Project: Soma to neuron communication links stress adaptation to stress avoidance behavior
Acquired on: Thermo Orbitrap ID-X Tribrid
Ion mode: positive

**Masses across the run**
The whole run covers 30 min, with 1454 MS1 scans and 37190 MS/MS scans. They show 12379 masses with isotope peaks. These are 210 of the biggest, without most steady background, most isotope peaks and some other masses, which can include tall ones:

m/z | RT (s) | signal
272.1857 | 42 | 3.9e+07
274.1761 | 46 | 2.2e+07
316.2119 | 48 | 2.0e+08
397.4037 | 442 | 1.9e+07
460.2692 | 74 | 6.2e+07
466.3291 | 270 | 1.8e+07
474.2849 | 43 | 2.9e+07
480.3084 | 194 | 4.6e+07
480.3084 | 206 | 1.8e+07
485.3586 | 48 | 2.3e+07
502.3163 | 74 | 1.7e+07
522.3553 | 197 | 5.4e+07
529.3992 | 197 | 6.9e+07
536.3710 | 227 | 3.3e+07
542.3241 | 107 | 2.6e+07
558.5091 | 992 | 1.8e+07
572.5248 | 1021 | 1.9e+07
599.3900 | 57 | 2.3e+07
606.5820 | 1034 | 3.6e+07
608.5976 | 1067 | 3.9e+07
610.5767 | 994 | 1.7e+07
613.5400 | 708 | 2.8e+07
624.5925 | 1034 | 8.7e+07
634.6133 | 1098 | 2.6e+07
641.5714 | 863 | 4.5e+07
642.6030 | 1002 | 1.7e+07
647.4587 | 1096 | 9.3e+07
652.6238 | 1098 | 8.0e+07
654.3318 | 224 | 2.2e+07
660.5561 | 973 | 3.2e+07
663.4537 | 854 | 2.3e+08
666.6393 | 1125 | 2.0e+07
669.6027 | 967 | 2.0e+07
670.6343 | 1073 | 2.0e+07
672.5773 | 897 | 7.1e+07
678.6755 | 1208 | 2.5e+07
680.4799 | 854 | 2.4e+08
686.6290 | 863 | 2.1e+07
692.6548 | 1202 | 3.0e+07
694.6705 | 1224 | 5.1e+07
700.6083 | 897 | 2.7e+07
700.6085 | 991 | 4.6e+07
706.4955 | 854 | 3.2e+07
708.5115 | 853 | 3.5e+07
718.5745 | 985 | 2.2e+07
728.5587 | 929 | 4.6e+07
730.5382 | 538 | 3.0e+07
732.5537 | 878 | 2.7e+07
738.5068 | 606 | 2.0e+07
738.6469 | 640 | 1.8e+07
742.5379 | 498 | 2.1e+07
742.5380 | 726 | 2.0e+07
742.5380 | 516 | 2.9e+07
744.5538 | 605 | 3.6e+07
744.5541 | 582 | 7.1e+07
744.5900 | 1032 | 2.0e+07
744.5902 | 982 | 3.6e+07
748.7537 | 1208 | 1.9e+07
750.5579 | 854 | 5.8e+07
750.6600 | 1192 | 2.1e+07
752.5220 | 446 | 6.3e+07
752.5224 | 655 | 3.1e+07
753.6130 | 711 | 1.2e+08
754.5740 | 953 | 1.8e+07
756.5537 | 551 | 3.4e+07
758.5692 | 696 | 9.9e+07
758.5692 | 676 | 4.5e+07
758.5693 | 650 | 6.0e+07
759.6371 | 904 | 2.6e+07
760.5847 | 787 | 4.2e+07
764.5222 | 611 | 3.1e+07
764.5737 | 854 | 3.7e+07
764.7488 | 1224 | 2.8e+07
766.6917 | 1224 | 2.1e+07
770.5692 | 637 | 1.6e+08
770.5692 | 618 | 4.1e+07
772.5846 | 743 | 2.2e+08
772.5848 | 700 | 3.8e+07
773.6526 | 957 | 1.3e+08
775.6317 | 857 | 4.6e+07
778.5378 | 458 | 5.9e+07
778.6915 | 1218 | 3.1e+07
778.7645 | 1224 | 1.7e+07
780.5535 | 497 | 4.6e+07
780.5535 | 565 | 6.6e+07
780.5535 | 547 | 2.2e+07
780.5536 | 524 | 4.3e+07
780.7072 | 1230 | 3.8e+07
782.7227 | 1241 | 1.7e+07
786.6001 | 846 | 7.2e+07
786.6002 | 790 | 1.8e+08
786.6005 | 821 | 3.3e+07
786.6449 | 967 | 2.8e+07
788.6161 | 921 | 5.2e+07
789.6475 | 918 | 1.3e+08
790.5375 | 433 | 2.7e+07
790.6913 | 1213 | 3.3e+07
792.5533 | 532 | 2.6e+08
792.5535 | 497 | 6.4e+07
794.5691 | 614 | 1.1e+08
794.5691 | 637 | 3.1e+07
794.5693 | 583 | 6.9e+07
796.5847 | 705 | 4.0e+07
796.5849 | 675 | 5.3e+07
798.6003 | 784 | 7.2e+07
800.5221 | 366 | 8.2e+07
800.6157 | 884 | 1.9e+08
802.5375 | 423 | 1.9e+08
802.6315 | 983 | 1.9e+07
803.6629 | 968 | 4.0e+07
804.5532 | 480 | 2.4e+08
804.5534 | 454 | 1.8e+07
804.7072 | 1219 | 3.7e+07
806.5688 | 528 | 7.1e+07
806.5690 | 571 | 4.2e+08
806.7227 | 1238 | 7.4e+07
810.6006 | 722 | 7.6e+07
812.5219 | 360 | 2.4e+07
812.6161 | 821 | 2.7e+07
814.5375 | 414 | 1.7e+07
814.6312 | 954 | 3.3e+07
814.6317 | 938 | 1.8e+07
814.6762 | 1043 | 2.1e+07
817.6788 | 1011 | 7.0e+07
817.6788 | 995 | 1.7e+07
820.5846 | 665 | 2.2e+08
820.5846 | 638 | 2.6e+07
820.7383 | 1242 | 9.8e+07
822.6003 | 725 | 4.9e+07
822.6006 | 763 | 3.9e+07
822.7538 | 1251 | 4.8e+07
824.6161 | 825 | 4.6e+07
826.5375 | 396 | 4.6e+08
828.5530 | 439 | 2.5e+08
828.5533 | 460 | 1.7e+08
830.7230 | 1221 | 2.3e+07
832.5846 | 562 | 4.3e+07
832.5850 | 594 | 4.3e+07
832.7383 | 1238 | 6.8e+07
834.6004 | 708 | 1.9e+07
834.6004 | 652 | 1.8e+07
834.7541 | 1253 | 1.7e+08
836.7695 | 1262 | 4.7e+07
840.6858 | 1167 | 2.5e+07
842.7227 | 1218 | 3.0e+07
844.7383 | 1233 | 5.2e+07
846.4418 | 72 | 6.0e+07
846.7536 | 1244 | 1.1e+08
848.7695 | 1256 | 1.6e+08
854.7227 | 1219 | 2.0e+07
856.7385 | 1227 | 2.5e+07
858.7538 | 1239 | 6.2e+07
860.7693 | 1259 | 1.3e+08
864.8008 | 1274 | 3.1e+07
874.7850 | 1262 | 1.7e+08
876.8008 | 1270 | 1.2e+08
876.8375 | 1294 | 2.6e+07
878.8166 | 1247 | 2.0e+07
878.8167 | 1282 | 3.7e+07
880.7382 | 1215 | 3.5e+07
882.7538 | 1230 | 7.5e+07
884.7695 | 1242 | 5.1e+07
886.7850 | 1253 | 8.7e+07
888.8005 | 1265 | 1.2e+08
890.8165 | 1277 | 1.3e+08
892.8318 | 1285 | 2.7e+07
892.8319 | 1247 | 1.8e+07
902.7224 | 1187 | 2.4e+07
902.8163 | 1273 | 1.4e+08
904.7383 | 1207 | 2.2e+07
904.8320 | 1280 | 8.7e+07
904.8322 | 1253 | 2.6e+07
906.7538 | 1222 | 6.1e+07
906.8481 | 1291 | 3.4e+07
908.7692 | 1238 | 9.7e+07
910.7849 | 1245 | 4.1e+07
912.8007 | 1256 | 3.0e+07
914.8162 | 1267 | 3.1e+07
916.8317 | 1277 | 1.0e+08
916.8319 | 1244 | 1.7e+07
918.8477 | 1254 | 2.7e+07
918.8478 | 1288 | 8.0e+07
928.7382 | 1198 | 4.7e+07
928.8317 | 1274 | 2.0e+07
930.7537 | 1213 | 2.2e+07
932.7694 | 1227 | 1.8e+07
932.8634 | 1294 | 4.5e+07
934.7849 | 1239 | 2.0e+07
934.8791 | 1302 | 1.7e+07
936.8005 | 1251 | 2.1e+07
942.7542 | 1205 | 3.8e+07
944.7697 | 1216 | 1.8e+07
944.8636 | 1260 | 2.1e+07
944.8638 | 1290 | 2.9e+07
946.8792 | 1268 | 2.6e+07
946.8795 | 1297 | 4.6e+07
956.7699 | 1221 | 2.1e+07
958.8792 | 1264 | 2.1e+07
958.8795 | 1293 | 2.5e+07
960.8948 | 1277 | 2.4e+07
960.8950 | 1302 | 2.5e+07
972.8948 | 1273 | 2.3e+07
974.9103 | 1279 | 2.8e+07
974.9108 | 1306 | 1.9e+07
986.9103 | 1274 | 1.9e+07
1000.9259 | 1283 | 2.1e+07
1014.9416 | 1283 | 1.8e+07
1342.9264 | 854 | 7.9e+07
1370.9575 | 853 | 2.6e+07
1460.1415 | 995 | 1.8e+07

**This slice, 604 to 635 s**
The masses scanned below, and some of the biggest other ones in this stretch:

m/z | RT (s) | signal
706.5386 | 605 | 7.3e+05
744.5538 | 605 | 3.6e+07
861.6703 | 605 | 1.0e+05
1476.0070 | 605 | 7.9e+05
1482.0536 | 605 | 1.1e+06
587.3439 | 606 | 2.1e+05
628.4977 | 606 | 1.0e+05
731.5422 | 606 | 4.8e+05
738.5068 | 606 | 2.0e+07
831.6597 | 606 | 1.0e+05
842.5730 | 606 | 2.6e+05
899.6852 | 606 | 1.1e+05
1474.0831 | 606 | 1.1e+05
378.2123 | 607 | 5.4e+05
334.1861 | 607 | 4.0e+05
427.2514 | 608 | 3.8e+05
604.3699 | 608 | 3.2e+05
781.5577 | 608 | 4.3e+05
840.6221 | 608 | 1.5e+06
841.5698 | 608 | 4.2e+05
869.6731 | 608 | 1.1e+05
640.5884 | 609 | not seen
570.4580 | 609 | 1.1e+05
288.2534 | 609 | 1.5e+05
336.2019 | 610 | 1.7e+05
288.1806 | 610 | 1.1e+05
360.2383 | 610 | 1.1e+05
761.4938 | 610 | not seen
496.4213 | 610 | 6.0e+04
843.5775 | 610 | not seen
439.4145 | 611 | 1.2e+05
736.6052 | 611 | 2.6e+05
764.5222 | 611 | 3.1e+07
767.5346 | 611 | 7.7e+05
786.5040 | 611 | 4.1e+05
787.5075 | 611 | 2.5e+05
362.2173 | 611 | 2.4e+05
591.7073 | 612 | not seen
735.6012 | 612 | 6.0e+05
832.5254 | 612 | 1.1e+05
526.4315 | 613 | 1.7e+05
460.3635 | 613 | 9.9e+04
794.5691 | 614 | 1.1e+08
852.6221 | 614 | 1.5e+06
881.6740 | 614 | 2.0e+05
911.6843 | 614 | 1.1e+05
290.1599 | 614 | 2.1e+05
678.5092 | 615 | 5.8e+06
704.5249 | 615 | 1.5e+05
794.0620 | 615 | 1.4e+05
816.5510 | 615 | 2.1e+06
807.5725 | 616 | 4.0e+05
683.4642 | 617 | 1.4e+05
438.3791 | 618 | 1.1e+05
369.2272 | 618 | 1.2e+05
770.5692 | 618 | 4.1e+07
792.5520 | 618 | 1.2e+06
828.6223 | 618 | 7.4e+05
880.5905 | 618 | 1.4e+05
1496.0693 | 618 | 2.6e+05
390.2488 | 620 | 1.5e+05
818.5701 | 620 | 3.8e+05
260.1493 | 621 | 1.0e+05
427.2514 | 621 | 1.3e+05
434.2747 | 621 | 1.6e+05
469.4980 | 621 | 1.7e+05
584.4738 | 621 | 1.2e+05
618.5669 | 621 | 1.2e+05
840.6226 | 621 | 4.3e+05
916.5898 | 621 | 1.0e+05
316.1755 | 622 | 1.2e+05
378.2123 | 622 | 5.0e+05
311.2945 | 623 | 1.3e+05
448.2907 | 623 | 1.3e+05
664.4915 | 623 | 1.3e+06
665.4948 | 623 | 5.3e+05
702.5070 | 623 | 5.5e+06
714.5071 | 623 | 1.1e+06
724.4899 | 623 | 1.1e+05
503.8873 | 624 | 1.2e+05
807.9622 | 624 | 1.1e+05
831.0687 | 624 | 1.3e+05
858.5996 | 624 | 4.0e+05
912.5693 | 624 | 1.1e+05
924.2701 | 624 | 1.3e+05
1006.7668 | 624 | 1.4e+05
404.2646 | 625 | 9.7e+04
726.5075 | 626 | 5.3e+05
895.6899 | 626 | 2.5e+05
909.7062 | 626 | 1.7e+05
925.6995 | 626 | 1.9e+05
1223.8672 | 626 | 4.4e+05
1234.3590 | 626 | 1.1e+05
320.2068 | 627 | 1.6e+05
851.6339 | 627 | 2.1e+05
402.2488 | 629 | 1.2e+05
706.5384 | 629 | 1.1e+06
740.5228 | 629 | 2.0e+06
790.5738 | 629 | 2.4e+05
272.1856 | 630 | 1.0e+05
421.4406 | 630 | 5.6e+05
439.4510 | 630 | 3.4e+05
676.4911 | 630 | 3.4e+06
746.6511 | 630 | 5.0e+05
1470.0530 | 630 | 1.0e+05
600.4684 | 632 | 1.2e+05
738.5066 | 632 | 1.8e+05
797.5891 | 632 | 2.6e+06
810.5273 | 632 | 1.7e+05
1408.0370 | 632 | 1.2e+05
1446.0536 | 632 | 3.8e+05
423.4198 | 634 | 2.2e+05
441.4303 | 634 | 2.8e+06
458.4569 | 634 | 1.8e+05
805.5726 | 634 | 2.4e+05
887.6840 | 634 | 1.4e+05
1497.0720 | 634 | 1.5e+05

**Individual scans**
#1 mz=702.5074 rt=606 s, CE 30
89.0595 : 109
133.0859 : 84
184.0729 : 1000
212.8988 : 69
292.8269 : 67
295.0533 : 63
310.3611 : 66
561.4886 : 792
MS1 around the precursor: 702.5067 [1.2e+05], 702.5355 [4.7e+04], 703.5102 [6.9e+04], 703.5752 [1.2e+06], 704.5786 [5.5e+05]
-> Ion formula probably C38H73NO8P+.

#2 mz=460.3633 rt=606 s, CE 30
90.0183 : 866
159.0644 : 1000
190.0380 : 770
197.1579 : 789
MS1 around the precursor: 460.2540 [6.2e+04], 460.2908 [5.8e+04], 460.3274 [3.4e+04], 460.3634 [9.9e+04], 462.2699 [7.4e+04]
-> Composition C25H50NO6+; not identified further. A better scan would help confirm this. The spectrum may be mixed.

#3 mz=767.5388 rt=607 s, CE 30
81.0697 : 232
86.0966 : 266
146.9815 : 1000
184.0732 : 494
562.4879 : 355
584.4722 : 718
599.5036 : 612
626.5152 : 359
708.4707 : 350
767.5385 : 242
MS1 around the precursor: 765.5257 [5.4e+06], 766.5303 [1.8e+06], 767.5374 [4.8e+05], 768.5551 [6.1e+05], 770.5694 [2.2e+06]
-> Ion formula probably C41H78NNaO8P+. Likely class: Glycerophospholipids. What was isolated is the M+1 isotope of that ion.

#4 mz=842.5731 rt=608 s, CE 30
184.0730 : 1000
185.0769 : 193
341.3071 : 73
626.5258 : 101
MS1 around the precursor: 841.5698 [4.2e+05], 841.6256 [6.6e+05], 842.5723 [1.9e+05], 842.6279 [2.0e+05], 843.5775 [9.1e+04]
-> Ion formula probably C45H82N2O10P+. The spectrum may be mixed.

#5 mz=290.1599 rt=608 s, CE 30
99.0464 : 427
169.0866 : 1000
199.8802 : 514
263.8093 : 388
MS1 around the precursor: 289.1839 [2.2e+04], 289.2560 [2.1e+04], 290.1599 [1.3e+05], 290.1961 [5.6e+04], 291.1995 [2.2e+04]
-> Ion formula probably C13H24NO6+. A better scan would help confirm this. Some main peaks are unassigned, so the spectrum may be mixed.

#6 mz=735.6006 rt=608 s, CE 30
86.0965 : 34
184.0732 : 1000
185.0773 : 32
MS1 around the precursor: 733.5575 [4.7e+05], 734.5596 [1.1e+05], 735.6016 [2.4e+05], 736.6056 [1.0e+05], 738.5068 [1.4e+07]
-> A weak lead: SM 35:0;O3, C40H83N2O7P, [M+H]+.

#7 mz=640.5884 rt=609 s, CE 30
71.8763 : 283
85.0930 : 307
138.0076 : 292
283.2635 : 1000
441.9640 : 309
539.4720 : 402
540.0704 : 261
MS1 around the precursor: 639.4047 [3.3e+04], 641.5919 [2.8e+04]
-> Composition C39H78NO5+; not identified further. A better scan would help confirm this. Some main peaks are unassigned, so the spectrum may be mixed.

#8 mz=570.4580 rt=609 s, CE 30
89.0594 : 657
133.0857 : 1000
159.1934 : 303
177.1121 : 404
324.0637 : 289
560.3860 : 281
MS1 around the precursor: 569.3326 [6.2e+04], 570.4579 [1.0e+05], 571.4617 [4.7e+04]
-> Ion C29H64NO9+, likely [M+NH4]+ of C29H60O9; structure open.

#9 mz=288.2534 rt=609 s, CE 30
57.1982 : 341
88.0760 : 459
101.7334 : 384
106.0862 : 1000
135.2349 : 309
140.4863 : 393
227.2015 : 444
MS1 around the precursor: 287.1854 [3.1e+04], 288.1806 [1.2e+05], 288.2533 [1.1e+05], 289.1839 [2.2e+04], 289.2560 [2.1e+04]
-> [M+H]+ of C16H33NO3: Lauryl diethanolamide, CCCCCCCCCCCC(=O)N(CCO)CCO, or an isomer much like it. The spectrum may be mixed.

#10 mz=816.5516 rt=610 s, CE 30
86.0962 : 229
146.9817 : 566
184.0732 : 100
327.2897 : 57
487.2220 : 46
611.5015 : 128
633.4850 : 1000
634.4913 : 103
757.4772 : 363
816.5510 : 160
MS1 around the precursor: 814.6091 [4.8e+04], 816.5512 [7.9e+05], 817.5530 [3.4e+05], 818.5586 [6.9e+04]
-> Ion C45H80NNaO8P+, likely [M+Na]+ of C45H80NO8P; structure open.

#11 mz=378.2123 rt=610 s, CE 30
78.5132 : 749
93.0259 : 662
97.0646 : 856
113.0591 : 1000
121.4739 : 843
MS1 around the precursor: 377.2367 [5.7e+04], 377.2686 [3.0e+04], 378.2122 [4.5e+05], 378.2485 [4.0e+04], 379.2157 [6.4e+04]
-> Composition C17H32NO8+; not identified further. A better scan would help confirm this. Some main peaks are unassigned, so the spectrum may be mixed.

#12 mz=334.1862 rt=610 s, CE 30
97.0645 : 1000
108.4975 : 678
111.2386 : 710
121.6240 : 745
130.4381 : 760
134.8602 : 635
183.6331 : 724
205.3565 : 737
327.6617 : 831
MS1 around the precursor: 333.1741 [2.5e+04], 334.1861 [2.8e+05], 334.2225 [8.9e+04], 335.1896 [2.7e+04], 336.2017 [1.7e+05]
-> Composition C15H28NO7+; not identified further. A better scan would help confirm this. Some main peaks are unassigned, so the spectrum may be mixed.

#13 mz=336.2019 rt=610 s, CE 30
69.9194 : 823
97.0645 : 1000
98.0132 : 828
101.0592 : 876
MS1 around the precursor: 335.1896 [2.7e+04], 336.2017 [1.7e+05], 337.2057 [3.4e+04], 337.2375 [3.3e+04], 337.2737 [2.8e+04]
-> Ion formula probably C15H30NO7+. This ion alone may not settle the call.

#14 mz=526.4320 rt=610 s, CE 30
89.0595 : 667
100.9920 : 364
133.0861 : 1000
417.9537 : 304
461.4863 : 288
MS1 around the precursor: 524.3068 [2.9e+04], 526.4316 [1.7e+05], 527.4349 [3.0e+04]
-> Ion C27H60NO8+, likely [M+NH4]+ of C27H56O8; structure open. A better scan would help confirm this.
Structure candidates for C27H56O8 [M+NH4]+, most likely first:
22% CCCCCCCCCCCCCOCCOCCOCCOCCOCCOCCOCCO
6% CC(C)CCCCCCCCCCOCCOCCOCCOCCOCCOCCOCCO
3% CCCCCCCCCCCC(C)OCCOCCOCCOCCOCCOCCOCCO (in silico)
69% not listed

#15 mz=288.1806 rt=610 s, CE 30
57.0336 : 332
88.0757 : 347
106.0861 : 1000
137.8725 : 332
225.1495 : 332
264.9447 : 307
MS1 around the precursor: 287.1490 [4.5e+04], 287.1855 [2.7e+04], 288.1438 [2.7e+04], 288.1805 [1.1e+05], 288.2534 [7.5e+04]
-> Ion C14H26NO5+, likely [M+H]+ of C14H25NO5; structure open. A better scan would help confirm this. The spectrum may be mixed.
Structure candidates for C14H25NO5 [M+H]+, most likely first:
28% O=C(O)CC1(CC(=O)N(CCO)CCO)CCCCC1
72% not listed

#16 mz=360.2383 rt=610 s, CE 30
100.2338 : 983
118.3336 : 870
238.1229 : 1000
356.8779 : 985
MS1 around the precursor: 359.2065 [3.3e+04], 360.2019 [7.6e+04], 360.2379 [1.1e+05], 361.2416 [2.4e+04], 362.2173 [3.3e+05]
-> Ion formula probably C18H34NO6+. A better scan would help confirm this. Some main peaks are unassigned, so the spectrum may be mixed.

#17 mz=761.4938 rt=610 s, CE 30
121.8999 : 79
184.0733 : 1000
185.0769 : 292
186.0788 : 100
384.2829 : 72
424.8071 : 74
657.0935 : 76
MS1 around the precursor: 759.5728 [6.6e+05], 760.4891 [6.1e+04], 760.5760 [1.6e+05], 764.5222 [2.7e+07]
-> Composition C41H72NNaO8P+; not identified further. What was isolated is the M+1 isotope of that ion.

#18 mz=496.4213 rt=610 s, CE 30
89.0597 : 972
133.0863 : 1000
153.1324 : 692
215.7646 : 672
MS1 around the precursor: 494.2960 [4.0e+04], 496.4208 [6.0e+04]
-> Ion C26H58NO7+, likely [M+NH4]+ of C26H54O7; structure open. A better scan would help confirm this.
Structure candidates for C26H54O7 [M+NH4]+, most likely first:
28% 3,6,9,12,15,18-Hexaoxadotriacontan-1-ol, CCCCCCCCCCCCCCOCCOCCOCCOCCOCCOCCO
5% CCCCCCCCCCCCC(C)OCCOCCOCCOCCOCCOCCO (in silico)
67% not listed

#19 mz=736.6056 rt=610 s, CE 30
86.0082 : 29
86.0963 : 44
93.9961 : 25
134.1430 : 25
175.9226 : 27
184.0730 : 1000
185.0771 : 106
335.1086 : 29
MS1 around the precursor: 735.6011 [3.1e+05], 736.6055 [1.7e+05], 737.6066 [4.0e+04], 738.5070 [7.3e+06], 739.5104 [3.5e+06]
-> A weak lead: PC O-32:1, C40H80NO7P, [M+NH4]+. What was isolated is the M+1 isotope of that ion.

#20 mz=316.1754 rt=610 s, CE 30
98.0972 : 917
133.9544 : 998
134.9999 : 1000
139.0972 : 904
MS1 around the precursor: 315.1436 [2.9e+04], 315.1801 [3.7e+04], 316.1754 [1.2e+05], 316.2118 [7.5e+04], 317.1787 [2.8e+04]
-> Composition C15H26NO6+; not identified further. A better scan would help confirm this. Some main peaks are unassigned, so the spectrum may be mixed.

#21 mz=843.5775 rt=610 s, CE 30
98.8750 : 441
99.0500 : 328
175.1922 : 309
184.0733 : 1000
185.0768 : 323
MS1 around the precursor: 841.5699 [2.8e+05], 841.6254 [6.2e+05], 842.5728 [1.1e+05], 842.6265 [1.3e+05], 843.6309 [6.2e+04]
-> Ion formula probably C45H82N2O10P+. What was isolated is the M+2 isotope of that ion.

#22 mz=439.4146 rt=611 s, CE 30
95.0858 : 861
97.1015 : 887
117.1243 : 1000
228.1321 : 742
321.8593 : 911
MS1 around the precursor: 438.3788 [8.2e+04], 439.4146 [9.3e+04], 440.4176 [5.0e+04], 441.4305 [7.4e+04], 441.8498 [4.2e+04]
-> Ion formula probably C28H55O3+. A better scan would help confirm this. Some main peaks are unassigned, so the spectrum may be mixed.

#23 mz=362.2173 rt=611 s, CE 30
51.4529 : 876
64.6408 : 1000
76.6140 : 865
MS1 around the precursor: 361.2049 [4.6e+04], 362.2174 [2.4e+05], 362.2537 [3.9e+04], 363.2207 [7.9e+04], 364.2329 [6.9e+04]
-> Ion formula probably C17H32NO7+. A better scan would help confirm this. Some main peaks are unassigned, so the spectrum may be mixed.

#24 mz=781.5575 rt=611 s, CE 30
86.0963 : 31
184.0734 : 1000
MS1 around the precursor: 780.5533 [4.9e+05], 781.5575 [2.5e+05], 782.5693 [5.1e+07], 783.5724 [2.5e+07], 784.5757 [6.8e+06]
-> Likely the lipid PC 36:5 (C44H78NO8P, [M+H]+). What was isolated is the M+1 isotope of that ion.

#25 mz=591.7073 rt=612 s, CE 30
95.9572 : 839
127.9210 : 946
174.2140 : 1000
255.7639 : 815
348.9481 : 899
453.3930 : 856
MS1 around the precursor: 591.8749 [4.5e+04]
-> Likely inorganic or metal-containing ion.

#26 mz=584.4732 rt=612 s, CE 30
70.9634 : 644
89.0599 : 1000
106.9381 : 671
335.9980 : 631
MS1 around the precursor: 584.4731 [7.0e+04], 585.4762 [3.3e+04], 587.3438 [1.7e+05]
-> Ion formula probably C30H66NO9+. A better scan would help confirm this. Some main peaks are unassigned, so the spectrum may be mixed.

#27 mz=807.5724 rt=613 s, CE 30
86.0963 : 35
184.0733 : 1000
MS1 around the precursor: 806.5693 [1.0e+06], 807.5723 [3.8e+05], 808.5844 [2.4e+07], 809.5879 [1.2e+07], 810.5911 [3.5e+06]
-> Likely the lipid PC 38:6 (C46H80NO8P, [M+H]+). What was isolated is the M+1 isotope of that ion.

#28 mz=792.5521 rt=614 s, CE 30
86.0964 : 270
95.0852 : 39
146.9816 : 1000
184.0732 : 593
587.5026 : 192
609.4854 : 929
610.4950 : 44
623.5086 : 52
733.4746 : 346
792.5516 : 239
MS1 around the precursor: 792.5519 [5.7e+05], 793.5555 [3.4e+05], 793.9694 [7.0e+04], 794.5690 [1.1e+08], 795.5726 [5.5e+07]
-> Ion formula probably C43H80NNaO8P+.

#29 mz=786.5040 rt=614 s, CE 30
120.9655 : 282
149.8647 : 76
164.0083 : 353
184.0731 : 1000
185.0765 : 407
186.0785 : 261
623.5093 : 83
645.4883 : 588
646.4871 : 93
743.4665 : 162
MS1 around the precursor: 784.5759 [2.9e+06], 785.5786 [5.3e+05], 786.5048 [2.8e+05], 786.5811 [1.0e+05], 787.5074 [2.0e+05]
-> Ion formula probably C43H74NNaO8P+.

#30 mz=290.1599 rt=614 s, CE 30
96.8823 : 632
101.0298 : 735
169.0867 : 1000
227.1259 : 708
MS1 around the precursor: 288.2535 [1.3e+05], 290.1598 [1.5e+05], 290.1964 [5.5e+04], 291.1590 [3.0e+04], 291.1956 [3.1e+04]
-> Ion formula probably C13H24NO6+. A better scan would help confirm this.

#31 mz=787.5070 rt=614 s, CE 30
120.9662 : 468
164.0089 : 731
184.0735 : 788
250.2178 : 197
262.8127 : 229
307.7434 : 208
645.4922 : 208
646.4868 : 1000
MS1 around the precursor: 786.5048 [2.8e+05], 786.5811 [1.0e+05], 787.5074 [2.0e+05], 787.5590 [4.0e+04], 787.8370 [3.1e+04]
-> Ion formula probably C43H74NNaO8P+. What was isolated is the M+1 isotope of that ion.

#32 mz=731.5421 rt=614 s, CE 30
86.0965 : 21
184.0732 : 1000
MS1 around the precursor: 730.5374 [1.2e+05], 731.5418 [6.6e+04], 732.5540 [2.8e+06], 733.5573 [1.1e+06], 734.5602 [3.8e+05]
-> A weak lead: PC 32:2, C40H76NO8P, [M+H]+. What was isolated is the M+1 isotope of that ion.

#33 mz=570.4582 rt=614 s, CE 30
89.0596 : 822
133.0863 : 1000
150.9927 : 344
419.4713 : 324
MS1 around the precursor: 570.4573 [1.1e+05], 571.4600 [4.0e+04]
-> Ion C29H64NO9+, likely [M+NH4]+ of C29H60O9; structure open. A better scan would help confirm this.
Structure candidates for C29H60O9 [M+NH4]+, most likely first:
29% CCCCCCCCCCCCCOCCOCCOCCOCCOCCOCCOCCOCCO
4% CC(C)CCCCCCCCCCOCCOCCOCCOCCOCCOCCOCCOCCO
3% CCCCCCCCCCCCOCC(C)OCCOCCOCCOCCOCCOCCOCCO
64% not listed

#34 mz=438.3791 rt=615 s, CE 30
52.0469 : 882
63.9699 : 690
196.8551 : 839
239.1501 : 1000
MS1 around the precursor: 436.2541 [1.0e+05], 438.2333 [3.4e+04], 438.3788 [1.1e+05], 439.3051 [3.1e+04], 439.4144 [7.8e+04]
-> Ion formula probably C23H52NO6+. A better scan would help confirm this. Some main peaks are unassigned, so the spectrum may be mixed.

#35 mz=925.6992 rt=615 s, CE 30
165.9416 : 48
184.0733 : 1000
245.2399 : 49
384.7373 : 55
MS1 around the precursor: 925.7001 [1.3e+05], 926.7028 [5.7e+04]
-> Likely the lipid PC 44:5;O (C52H94NO9P, [M+NH4]+).

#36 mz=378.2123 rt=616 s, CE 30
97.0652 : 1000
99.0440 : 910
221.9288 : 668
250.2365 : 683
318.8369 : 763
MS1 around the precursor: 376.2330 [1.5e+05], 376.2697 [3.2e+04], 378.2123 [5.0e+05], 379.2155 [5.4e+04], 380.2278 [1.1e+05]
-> Composition C17H32NO8+; not identified further. A better scan would help confirm this.

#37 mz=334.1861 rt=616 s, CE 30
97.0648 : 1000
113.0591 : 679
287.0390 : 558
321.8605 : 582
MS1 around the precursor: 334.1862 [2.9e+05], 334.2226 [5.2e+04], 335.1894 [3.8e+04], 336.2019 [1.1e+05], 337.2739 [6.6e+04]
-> Composition C15H28NO7+; not identified further. A better scan would help confirm this.

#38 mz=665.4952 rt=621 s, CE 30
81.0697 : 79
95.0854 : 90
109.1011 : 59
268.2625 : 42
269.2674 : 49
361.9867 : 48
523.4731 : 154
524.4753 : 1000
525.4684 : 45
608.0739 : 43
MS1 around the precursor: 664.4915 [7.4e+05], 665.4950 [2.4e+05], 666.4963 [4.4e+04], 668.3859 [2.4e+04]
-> Composition C35H71NO8P+; not identified further. What was isolated is the M+1 isotope of that ion.

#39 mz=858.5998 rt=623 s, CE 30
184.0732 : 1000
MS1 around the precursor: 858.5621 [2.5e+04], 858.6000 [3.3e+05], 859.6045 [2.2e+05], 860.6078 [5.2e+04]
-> phosphatidylcholine; PC 42:8; C50H84NO8P; [M+H]+.

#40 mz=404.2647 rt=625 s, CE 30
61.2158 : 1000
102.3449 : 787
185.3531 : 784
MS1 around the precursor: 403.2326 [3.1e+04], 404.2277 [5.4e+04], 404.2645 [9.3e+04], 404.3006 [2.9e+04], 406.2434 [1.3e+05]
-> Ion formula probably C20H38NO7+. This ion alone may not settle the call. Some main peaks are unassigned, so the spectrum may be mixed.

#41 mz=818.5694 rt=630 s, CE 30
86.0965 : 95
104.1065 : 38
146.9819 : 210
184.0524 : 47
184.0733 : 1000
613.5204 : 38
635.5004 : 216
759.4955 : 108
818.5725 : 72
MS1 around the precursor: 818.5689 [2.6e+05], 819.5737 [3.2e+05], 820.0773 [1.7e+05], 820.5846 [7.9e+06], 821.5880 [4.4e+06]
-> Losses from the precursor: C3H9N to 759.4955. Low-mass fragments fit 86.0965 C5H12N+.

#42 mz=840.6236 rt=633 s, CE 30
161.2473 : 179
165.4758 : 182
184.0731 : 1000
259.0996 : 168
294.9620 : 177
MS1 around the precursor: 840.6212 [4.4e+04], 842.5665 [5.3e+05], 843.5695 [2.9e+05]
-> Ion formula probably C46H87N3O8P+. This ion alone may not settle the call.

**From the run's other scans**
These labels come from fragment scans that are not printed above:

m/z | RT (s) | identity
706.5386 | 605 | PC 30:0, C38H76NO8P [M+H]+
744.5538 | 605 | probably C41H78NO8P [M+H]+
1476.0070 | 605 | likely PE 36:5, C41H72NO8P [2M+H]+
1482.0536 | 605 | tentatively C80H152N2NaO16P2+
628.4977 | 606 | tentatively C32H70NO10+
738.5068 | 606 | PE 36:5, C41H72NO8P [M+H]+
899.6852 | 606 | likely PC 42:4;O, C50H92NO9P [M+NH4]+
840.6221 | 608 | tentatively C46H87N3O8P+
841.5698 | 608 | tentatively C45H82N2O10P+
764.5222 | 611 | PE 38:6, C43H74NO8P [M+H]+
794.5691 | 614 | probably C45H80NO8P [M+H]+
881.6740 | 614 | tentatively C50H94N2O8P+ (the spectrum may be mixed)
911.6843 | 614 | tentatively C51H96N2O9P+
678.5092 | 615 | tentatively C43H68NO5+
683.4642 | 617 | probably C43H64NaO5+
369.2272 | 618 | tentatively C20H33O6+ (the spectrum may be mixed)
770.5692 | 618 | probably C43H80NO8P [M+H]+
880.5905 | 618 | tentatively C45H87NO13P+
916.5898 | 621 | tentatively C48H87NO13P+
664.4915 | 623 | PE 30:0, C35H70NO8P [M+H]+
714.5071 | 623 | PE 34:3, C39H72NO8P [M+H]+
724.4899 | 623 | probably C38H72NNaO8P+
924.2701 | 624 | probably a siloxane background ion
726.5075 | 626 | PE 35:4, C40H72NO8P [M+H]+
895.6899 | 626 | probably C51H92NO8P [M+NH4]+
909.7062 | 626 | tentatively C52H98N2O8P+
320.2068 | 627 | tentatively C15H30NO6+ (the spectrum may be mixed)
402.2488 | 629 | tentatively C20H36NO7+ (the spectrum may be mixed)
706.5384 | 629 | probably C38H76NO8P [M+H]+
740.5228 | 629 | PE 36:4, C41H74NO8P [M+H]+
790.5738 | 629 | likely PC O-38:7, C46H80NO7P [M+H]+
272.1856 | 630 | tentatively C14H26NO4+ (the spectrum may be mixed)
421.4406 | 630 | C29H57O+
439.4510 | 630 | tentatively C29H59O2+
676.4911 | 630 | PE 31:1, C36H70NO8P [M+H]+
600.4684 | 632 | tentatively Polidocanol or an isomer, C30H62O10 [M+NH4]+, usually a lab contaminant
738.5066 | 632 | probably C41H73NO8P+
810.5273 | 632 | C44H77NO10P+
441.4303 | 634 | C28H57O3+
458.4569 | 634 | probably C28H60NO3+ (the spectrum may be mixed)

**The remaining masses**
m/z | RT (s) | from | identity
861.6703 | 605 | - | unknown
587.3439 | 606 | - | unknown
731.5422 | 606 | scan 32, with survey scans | probably an isotope peak of 730.5384
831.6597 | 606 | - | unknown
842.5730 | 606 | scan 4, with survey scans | probably an isotope peak of 841.5698
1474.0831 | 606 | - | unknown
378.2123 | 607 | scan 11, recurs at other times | probably C17H32NO8+ (the spectrum may be mixed) (perhaps background, or a peak's tail)
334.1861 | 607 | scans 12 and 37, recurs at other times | probably C15H28NO7+ (the spectrum may be mixed) (perhaps background, or a peak's tail)
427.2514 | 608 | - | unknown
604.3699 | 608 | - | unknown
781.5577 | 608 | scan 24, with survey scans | probably an isotope peak of 780.5538
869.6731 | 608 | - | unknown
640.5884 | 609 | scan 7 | probably C39H78NO5+ (the spectrum may be mixed) (not in the survey scan, so doubtful)
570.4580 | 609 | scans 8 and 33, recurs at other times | probably C29H60O9 [M+NH4]+ (perhaps background, or a peak's tail)
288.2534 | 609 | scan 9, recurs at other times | likely Lauryl diethanolamide or an isomer, C16H33NO3 [M+H]+ (the spectrum may be mixed), usually a lab contaminant (perhaps background, or a peak's tail)
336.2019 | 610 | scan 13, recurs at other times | tentatively C15H30NO7+ (perhaps background, or a peak's tail)
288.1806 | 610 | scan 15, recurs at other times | probably C14H25NO5 [M+H]+ (the spectrum may be mixed) (perhaps background, or a peak's tail)
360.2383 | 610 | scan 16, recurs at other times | tentatively C18H34NO6+ (the spectrum may be mixed) (perhaps background, or a peak's tail)
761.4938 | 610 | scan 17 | perhaps an isotope peak of C41H72NNaO8P+ (not in the survey scan, so doubtful)
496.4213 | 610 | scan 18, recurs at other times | probably C26H54O7 [M+NH4]+ (perhaps background, or a peak's tail)
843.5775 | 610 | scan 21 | perhaps an isotope peak of C45H82N2O10P+ (not in the survey scan, so doubtful)
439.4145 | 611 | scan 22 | tentatively C28H55O3+ (the spectrum may be mixed)
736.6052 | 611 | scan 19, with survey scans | probably an isotope peak of 735.6012
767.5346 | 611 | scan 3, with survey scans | probably an isotope peak of 764.5222
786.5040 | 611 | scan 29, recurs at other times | tentatively C43H74NNaO8P+ (perhaps background, or a peak's tail)
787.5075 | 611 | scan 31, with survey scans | probably an isotope peak of 786.5040
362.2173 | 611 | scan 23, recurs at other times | tentatively C17H32NO7+ (the spectrum may be mixed) (perhaps background, or a peak's tail)
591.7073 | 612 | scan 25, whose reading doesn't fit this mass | unknown
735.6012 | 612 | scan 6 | tentatively SM 35:0;O3, C40H83N2O7P [M+H]+
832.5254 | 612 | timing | probably [M+K]+ of the molecule that gives 794.5691 (C45H80NO8P)
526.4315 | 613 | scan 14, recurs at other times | probably C27H56O8 [M+NH4]+ (perhaps background, or a peak's tail)
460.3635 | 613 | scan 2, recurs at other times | probably C25H50NO6+ (the spectrum may be mixed) (perhaps background, or a peak's tail)
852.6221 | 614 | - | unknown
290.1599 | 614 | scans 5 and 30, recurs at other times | tentatively C13H24NO6+ (the spectrum may be mixed) (perhaps background, or a peak's tail)
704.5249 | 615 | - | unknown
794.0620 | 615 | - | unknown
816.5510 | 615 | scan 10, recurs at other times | probably C45H80NO8P [M+Na]+ (perhaps background, or a peak's tail)
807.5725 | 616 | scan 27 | perhaps an isotope peak of C46H81NO8P+
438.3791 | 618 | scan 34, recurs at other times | tentatively C23H52NO6+ (the spectrum may be mixed) (perhaps background, or a peak's tail)
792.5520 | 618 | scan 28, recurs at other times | tentatively C43H80NNaO8P+ (perhaps background, or a peak's tail)
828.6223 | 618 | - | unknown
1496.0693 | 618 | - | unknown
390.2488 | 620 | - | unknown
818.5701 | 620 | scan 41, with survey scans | probably an isotope peak of 816.5510
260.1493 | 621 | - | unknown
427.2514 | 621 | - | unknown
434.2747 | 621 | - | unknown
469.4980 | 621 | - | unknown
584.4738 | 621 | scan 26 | tentatively C30H66NO9+ (the spectrum may be mixed)
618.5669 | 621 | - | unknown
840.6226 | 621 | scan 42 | tentatively C46H87N3O8P+
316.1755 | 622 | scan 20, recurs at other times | probably C15H26NO6+ (the spectrum may be mixed) (perhaps background, or a peak's tail)
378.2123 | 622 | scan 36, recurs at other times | probably C17H32NO8+ (perhaps background, or a peak's tail)
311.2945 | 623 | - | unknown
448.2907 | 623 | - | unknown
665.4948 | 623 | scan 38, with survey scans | probably an isotope peak of 664.4915
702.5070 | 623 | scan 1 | tentatively C38H73NO8P+
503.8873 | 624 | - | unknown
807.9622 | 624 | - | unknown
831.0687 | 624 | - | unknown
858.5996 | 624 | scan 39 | PC 42:8, C50H84NO8P [M+H]+
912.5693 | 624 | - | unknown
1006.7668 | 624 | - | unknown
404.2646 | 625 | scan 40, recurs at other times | tentatively C20H38NO7+ (the spectrum may be mixed) (perhaps background, or a peak's tail)
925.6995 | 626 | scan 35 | likely PC 44:5;O, C52H94NO9P [M+NH4]+
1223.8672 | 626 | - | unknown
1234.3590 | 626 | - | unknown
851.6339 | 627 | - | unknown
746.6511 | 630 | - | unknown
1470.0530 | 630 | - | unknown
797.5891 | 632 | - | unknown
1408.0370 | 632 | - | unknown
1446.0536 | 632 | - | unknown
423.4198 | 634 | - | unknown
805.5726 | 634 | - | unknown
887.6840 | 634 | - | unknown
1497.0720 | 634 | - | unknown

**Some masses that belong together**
- At 614 s, 2 masses probably come from one molecule, C45H80NO8P: 794.5691 [M+H]+ and 832.5254 [M+K]+.